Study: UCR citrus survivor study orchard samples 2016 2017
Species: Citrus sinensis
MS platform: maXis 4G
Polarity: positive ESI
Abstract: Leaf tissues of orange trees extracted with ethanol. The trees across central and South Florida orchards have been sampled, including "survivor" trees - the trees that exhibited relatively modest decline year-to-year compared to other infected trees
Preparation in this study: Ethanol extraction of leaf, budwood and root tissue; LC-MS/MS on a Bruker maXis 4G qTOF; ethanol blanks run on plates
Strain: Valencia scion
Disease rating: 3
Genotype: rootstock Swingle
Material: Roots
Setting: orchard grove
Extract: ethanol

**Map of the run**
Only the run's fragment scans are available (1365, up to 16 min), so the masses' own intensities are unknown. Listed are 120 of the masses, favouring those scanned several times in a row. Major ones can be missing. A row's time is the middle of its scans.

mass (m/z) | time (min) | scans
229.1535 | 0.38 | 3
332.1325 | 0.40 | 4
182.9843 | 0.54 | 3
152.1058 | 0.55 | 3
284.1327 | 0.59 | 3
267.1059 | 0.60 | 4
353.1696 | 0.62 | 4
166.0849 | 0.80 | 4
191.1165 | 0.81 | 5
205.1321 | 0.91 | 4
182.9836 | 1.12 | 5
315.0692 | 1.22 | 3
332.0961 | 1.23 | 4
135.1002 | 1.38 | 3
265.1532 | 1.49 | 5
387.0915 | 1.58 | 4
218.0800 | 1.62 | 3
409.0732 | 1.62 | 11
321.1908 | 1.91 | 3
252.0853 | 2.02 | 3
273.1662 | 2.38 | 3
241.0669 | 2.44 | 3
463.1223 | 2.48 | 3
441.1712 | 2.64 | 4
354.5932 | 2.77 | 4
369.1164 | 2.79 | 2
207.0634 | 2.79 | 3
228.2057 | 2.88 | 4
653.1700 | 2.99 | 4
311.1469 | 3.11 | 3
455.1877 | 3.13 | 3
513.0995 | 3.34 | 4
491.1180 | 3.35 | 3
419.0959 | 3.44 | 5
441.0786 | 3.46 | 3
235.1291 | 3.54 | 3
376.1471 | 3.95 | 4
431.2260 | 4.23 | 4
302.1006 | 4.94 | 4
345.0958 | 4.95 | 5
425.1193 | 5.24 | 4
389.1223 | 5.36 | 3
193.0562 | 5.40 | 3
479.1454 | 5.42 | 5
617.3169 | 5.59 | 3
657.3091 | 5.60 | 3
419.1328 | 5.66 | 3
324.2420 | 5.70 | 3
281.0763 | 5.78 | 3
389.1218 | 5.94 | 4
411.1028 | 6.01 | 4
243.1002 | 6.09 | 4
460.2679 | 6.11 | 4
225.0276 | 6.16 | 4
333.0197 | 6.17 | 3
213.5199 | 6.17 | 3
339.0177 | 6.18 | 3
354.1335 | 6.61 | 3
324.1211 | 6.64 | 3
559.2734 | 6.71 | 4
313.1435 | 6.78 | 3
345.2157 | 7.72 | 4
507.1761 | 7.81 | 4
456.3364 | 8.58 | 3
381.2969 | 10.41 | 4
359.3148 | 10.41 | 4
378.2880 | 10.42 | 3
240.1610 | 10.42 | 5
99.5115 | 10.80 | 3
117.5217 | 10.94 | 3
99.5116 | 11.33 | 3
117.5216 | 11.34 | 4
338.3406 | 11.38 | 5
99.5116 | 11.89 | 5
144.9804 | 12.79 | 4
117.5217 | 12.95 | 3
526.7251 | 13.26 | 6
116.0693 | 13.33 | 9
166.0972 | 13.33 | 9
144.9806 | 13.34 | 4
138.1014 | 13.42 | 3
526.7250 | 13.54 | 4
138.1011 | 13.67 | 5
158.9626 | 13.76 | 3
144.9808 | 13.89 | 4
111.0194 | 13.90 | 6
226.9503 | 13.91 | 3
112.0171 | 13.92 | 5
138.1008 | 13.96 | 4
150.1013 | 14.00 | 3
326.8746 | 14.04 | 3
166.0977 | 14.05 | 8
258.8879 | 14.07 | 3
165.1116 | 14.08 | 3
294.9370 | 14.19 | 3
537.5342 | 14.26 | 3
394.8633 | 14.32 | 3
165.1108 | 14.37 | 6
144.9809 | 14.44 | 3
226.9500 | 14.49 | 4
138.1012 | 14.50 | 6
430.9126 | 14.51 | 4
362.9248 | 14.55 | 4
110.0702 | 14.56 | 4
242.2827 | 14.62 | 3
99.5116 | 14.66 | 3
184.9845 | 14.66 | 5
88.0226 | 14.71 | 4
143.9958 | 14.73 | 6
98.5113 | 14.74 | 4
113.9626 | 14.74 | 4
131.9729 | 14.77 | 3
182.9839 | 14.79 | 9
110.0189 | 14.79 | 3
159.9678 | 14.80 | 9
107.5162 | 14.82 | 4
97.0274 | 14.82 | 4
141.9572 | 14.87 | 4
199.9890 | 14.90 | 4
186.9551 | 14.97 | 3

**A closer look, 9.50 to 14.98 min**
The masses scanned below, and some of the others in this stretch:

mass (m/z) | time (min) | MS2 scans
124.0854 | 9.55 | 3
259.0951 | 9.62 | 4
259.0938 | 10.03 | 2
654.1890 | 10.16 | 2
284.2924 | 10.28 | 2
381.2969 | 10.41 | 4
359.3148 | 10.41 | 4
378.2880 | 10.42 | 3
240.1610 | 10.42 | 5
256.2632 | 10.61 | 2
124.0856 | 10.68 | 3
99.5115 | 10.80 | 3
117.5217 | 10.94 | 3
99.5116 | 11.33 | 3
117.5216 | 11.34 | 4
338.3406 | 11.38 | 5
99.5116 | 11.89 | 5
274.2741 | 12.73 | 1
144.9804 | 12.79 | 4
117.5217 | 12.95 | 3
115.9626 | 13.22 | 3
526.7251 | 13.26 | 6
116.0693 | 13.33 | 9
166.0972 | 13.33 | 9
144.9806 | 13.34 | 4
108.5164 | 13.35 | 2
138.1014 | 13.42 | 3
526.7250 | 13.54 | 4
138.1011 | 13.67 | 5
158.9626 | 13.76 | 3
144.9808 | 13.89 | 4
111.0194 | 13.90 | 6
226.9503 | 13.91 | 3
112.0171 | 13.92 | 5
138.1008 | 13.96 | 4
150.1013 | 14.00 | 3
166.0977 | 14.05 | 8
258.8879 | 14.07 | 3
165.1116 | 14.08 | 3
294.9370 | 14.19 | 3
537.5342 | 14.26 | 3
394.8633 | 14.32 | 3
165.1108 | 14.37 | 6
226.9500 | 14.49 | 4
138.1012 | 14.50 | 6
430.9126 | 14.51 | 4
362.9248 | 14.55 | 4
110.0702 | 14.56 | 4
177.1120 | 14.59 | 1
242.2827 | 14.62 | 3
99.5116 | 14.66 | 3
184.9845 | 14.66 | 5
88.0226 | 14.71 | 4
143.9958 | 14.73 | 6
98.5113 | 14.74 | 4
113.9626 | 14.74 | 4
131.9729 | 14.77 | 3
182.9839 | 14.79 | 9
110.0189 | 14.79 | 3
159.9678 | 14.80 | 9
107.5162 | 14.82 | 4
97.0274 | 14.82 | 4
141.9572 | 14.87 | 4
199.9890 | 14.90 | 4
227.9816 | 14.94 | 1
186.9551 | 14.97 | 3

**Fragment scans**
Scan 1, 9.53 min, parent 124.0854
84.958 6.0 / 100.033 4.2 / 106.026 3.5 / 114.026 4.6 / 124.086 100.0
Likely inorganic or metal-containing ion. This scan alone may not settle the call.

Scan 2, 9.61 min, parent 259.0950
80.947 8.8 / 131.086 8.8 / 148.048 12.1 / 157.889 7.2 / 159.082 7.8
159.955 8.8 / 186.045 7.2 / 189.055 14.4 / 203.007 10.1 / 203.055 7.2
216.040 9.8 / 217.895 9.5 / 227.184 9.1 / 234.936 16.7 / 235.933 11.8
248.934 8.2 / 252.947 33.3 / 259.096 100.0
Ion formula probably C15H15O4+. This scan alone may not settle the call.

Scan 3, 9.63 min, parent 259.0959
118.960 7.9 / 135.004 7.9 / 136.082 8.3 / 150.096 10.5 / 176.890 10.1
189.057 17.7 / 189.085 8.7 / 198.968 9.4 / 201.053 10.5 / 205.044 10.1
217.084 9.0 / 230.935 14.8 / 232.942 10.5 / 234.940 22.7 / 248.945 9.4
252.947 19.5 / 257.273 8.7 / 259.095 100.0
Ion formula probably C15H15O4+. This scan alone may not settle the call.

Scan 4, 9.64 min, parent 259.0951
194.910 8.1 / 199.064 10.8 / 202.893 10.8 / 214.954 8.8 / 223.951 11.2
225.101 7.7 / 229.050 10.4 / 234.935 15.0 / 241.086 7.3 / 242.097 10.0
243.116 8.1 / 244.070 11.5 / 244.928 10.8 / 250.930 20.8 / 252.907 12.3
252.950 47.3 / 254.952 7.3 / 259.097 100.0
Ion formula probably C15H15O4+. This scan alone may not settle the call. Some main peaks are unassigned, so the spectrum may be mixed.

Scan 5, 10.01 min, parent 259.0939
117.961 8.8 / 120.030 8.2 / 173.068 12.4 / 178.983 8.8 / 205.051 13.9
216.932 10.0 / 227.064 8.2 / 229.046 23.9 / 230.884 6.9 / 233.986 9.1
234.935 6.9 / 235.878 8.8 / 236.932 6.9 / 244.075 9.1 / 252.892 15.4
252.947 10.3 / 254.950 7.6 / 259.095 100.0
Ion formula probably C13H16NaO4+.

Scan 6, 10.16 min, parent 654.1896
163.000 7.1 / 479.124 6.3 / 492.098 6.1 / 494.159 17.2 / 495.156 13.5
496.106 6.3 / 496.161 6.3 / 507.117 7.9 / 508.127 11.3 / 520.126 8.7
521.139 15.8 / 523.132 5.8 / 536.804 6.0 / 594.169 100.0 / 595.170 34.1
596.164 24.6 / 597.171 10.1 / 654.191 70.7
Mass differences fit C2H4O2 to 594.169, C6H10O4 to 508.127.

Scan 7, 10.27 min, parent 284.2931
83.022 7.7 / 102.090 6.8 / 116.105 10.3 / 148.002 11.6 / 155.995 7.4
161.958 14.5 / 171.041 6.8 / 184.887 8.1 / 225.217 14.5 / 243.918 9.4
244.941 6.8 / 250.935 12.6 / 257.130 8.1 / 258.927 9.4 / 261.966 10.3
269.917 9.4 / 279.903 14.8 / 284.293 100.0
Ion formula probably C18H38NO+. This scan alone may not settle the call.

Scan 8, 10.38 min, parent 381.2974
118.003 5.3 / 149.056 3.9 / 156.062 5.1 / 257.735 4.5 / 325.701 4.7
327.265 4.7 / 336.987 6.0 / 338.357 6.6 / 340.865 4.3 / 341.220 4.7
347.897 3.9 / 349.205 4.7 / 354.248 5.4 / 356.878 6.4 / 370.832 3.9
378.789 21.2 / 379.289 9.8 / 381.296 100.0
Composition C21H42NaO4+; not identified further. This ion alone may not settle the call.

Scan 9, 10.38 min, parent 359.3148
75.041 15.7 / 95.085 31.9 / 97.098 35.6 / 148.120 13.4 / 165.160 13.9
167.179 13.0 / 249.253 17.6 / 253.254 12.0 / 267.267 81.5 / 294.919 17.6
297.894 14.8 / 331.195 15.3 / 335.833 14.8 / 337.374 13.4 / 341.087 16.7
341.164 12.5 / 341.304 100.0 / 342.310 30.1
C21H43O4+; most likely C21H42O4 as [M+H]+. No structure assigned.

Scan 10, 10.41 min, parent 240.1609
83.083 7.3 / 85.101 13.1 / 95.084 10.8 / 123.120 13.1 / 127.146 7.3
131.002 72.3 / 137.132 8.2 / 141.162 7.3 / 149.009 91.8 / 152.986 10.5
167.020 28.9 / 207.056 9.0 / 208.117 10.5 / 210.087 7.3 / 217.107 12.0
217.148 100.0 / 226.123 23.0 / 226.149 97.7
Fragments with one fitting formula: 85.101 C6H13+.

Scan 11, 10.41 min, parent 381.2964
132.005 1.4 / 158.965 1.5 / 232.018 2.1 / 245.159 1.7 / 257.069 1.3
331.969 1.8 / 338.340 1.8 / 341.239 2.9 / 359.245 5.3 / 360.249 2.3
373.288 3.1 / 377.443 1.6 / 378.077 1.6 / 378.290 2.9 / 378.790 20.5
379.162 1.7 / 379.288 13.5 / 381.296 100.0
Elutes with scan 9, and the two masses fit one molecule, C21H42O4, as [M+H]+ there and [M+Na]+ here. So this ion is probably C21H42NaO4+.

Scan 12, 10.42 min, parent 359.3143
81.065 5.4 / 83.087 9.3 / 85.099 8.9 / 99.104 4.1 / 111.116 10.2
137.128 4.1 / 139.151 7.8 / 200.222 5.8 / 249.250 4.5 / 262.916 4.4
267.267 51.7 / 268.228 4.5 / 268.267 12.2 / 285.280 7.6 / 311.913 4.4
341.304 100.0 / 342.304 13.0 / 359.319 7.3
Likely the lipid MG 18:0 (C21H42O4, [M+H]+). This scan alone may not settle the call.
Peak assignments:
  111.116 C8H15+
  267.267 C18H35O+ (loss of C3H8O3)
  285.280 C18H37O2+ (loss of C3H6O2)
  341.304 C21H41O3+ (loss of H2O)
  359.319 precursor

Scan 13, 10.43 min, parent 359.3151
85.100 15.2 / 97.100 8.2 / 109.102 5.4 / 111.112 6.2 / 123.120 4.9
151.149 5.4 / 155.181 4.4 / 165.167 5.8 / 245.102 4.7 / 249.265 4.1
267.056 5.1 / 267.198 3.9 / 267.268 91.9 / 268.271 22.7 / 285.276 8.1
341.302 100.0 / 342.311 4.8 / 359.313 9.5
C21H43O4+; most likely C21H42O4 as [M+H]+. No structure assigned. This scan alone may not settle the call.
Peak assignments:
  85.100 C6H13+
  151.149 C11H19+
  155.181 C11H23+
  267.268 C18H35O+ (loss of C3H8O3)
  341.302 C21H41O3+ (loss of H2O)
  359.313 precursor

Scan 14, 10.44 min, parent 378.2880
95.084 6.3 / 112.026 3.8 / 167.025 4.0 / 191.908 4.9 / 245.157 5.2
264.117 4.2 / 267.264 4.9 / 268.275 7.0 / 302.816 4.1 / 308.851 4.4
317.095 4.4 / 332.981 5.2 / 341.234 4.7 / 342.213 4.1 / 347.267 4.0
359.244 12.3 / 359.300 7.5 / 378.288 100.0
Unassigned.

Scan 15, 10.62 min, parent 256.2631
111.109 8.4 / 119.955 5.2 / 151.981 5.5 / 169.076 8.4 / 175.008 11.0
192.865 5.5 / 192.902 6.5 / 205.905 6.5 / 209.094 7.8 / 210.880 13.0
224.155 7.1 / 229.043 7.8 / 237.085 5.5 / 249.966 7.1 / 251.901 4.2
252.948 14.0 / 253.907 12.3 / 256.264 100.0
Ion formula probably C16H34NO+. This scan alone may not settle the call.

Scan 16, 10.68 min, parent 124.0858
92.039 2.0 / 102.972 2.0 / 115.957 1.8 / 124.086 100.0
Ion formula probably C6H10N3+. This scan alone may not settle the call.

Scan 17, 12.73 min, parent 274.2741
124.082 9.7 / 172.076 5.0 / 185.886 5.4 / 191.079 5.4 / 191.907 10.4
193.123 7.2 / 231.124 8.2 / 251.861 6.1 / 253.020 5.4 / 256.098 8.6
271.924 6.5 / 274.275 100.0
Ion formula probably C16H36NO2+.

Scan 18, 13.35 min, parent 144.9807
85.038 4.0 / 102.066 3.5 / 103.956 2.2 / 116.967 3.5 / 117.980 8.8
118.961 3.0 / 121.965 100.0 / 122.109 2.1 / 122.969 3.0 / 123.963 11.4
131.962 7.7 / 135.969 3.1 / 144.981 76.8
Likely inorganic or metal-containing ion.

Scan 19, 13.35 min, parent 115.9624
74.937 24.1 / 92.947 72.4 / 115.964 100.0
Likely inorganic or metal-containing ion. This scan alone may not settle the call.

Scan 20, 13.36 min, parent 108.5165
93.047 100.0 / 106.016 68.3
Likely inorganic or metal-containing ion. This scan alone may not settle the call.

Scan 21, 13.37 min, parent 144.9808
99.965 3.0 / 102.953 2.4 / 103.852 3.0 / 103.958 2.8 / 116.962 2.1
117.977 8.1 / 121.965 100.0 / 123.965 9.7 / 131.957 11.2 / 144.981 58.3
Likely inorganic or metal-containing ion.

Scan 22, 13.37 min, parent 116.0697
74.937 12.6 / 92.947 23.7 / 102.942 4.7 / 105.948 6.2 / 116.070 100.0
Ion formula probably C5H10NO2+.

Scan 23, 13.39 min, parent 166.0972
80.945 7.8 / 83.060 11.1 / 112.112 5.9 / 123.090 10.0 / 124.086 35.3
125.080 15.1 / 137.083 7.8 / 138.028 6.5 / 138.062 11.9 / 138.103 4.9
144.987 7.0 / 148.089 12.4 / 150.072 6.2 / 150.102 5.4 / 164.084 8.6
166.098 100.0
Composition C8H12N3O+; not identified further. This scan alone may not settle the call.

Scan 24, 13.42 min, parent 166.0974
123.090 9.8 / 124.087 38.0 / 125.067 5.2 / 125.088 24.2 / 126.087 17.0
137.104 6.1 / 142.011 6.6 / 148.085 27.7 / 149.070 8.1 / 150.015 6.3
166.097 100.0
Composition C8H12N3O+; not identified further. This scan alone may not settle the call.

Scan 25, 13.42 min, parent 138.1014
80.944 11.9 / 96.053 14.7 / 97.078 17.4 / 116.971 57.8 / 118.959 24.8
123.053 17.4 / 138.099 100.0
Ion formula probably C7H12N3+. This scan alone may not settle the call.

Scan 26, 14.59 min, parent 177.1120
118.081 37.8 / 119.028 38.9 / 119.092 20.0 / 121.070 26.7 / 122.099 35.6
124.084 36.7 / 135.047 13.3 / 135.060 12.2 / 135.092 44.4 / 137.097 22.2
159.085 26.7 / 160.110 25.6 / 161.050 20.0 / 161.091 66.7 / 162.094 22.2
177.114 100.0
No annotation.

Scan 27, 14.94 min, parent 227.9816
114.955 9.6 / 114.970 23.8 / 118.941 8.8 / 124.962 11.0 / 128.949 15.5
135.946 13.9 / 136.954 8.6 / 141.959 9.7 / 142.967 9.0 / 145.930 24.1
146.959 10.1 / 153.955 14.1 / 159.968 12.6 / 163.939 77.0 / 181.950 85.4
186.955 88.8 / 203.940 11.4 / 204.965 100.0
Likely inorganic or metal-containing ion.

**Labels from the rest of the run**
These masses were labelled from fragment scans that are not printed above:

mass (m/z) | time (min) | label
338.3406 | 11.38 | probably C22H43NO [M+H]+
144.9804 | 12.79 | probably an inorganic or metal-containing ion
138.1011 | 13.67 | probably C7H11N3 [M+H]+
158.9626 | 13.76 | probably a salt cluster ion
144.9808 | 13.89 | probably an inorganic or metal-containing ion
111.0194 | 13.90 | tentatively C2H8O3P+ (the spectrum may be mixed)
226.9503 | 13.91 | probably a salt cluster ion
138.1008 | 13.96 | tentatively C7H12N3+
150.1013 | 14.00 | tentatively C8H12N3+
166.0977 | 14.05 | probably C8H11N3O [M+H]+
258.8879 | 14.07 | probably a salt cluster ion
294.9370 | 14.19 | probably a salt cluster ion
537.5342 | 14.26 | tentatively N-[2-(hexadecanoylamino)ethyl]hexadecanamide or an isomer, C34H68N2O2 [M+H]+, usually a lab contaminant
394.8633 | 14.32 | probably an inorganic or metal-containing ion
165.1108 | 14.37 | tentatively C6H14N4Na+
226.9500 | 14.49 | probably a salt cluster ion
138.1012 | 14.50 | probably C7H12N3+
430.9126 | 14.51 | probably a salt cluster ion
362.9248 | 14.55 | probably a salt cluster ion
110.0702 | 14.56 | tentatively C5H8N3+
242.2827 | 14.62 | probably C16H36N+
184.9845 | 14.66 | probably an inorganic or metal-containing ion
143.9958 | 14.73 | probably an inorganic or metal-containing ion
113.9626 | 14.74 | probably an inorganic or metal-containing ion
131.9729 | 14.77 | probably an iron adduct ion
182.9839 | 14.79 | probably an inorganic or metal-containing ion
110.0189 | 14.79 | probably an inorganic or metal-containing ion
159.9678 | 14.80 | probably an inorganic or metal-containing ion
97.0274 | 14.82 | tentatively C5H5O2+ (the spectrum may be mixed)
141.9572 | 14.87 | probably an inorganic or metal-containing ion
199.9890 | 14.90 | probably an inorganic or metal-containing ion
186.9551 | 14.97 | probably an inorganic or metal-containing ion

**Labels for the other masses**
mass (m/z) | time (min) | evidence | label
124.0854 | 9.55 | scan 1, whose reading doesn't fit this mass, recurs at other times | unknown (perhaps background, or a peak's tail)
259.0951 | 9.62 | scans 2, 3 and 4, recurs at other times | tentatively C15H15O4+ (perhaps background, or a peak's tail)
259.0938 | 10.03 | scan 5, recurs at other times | tentatively C13H16NaO4+ (perhaps background, or a peak's tail)
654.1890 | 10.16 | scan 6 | unknown
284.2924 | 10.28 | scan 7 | tentatively C18H38NO+
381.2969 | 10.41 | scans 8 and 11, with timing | probably [M+Na]+ of the molecule that gives 359.3148 (likely MG 18:0)
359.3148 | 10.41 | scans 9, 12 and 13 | likely MG 18:0, C21H42O4 [M+H]+
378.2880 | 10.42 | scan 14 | unknown
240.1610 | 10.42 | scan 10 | unknown
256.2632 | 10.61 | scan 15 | tentatively C16H34NO+
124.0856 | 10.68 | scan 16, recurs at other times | tentatively C6H10N3+ (perhaps background, or a peak's tail)
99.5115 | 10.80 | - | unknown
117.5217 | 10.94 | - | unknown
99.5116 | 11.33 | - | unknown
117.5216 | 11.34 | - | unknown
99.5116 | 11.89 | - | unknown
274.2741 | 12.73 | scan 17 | tentatively C16H36NO2+
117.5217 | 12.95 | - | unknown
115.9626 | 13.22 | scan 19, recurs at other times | probably an inorganic or metal-containing ion (perhaps background, or a peak's tail)
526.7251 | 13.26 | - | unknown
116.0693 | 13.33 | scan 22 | tentatively C5H10NO2+
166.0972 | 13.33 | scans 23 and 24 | probably C8H12N3O+
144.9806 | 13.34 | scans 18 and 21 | probably an inorganic or metal-containing ion
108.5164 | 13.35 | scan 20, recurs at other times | probably an inorganic or metal-containing ion (perhaps background, or a peak's tail)
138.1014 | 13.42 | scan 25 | tentatively C7H12N3+
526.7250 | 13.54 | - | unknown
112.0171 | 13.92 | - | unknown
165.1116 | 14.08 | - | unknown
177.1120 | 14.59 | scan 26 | unknown
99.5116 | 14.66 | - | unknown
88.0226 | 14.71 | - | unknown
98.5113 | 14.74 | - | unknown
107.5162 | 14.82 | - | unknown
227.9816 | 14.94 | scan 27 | probably an inorganic or metal-containing ion

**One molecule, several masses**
- At 10.41 min, 2 masses probably come from one molecule, likely MG 18:0 (C21H42O4): 359.3148 [M+H]+ and 381.2969 [M+Na]+.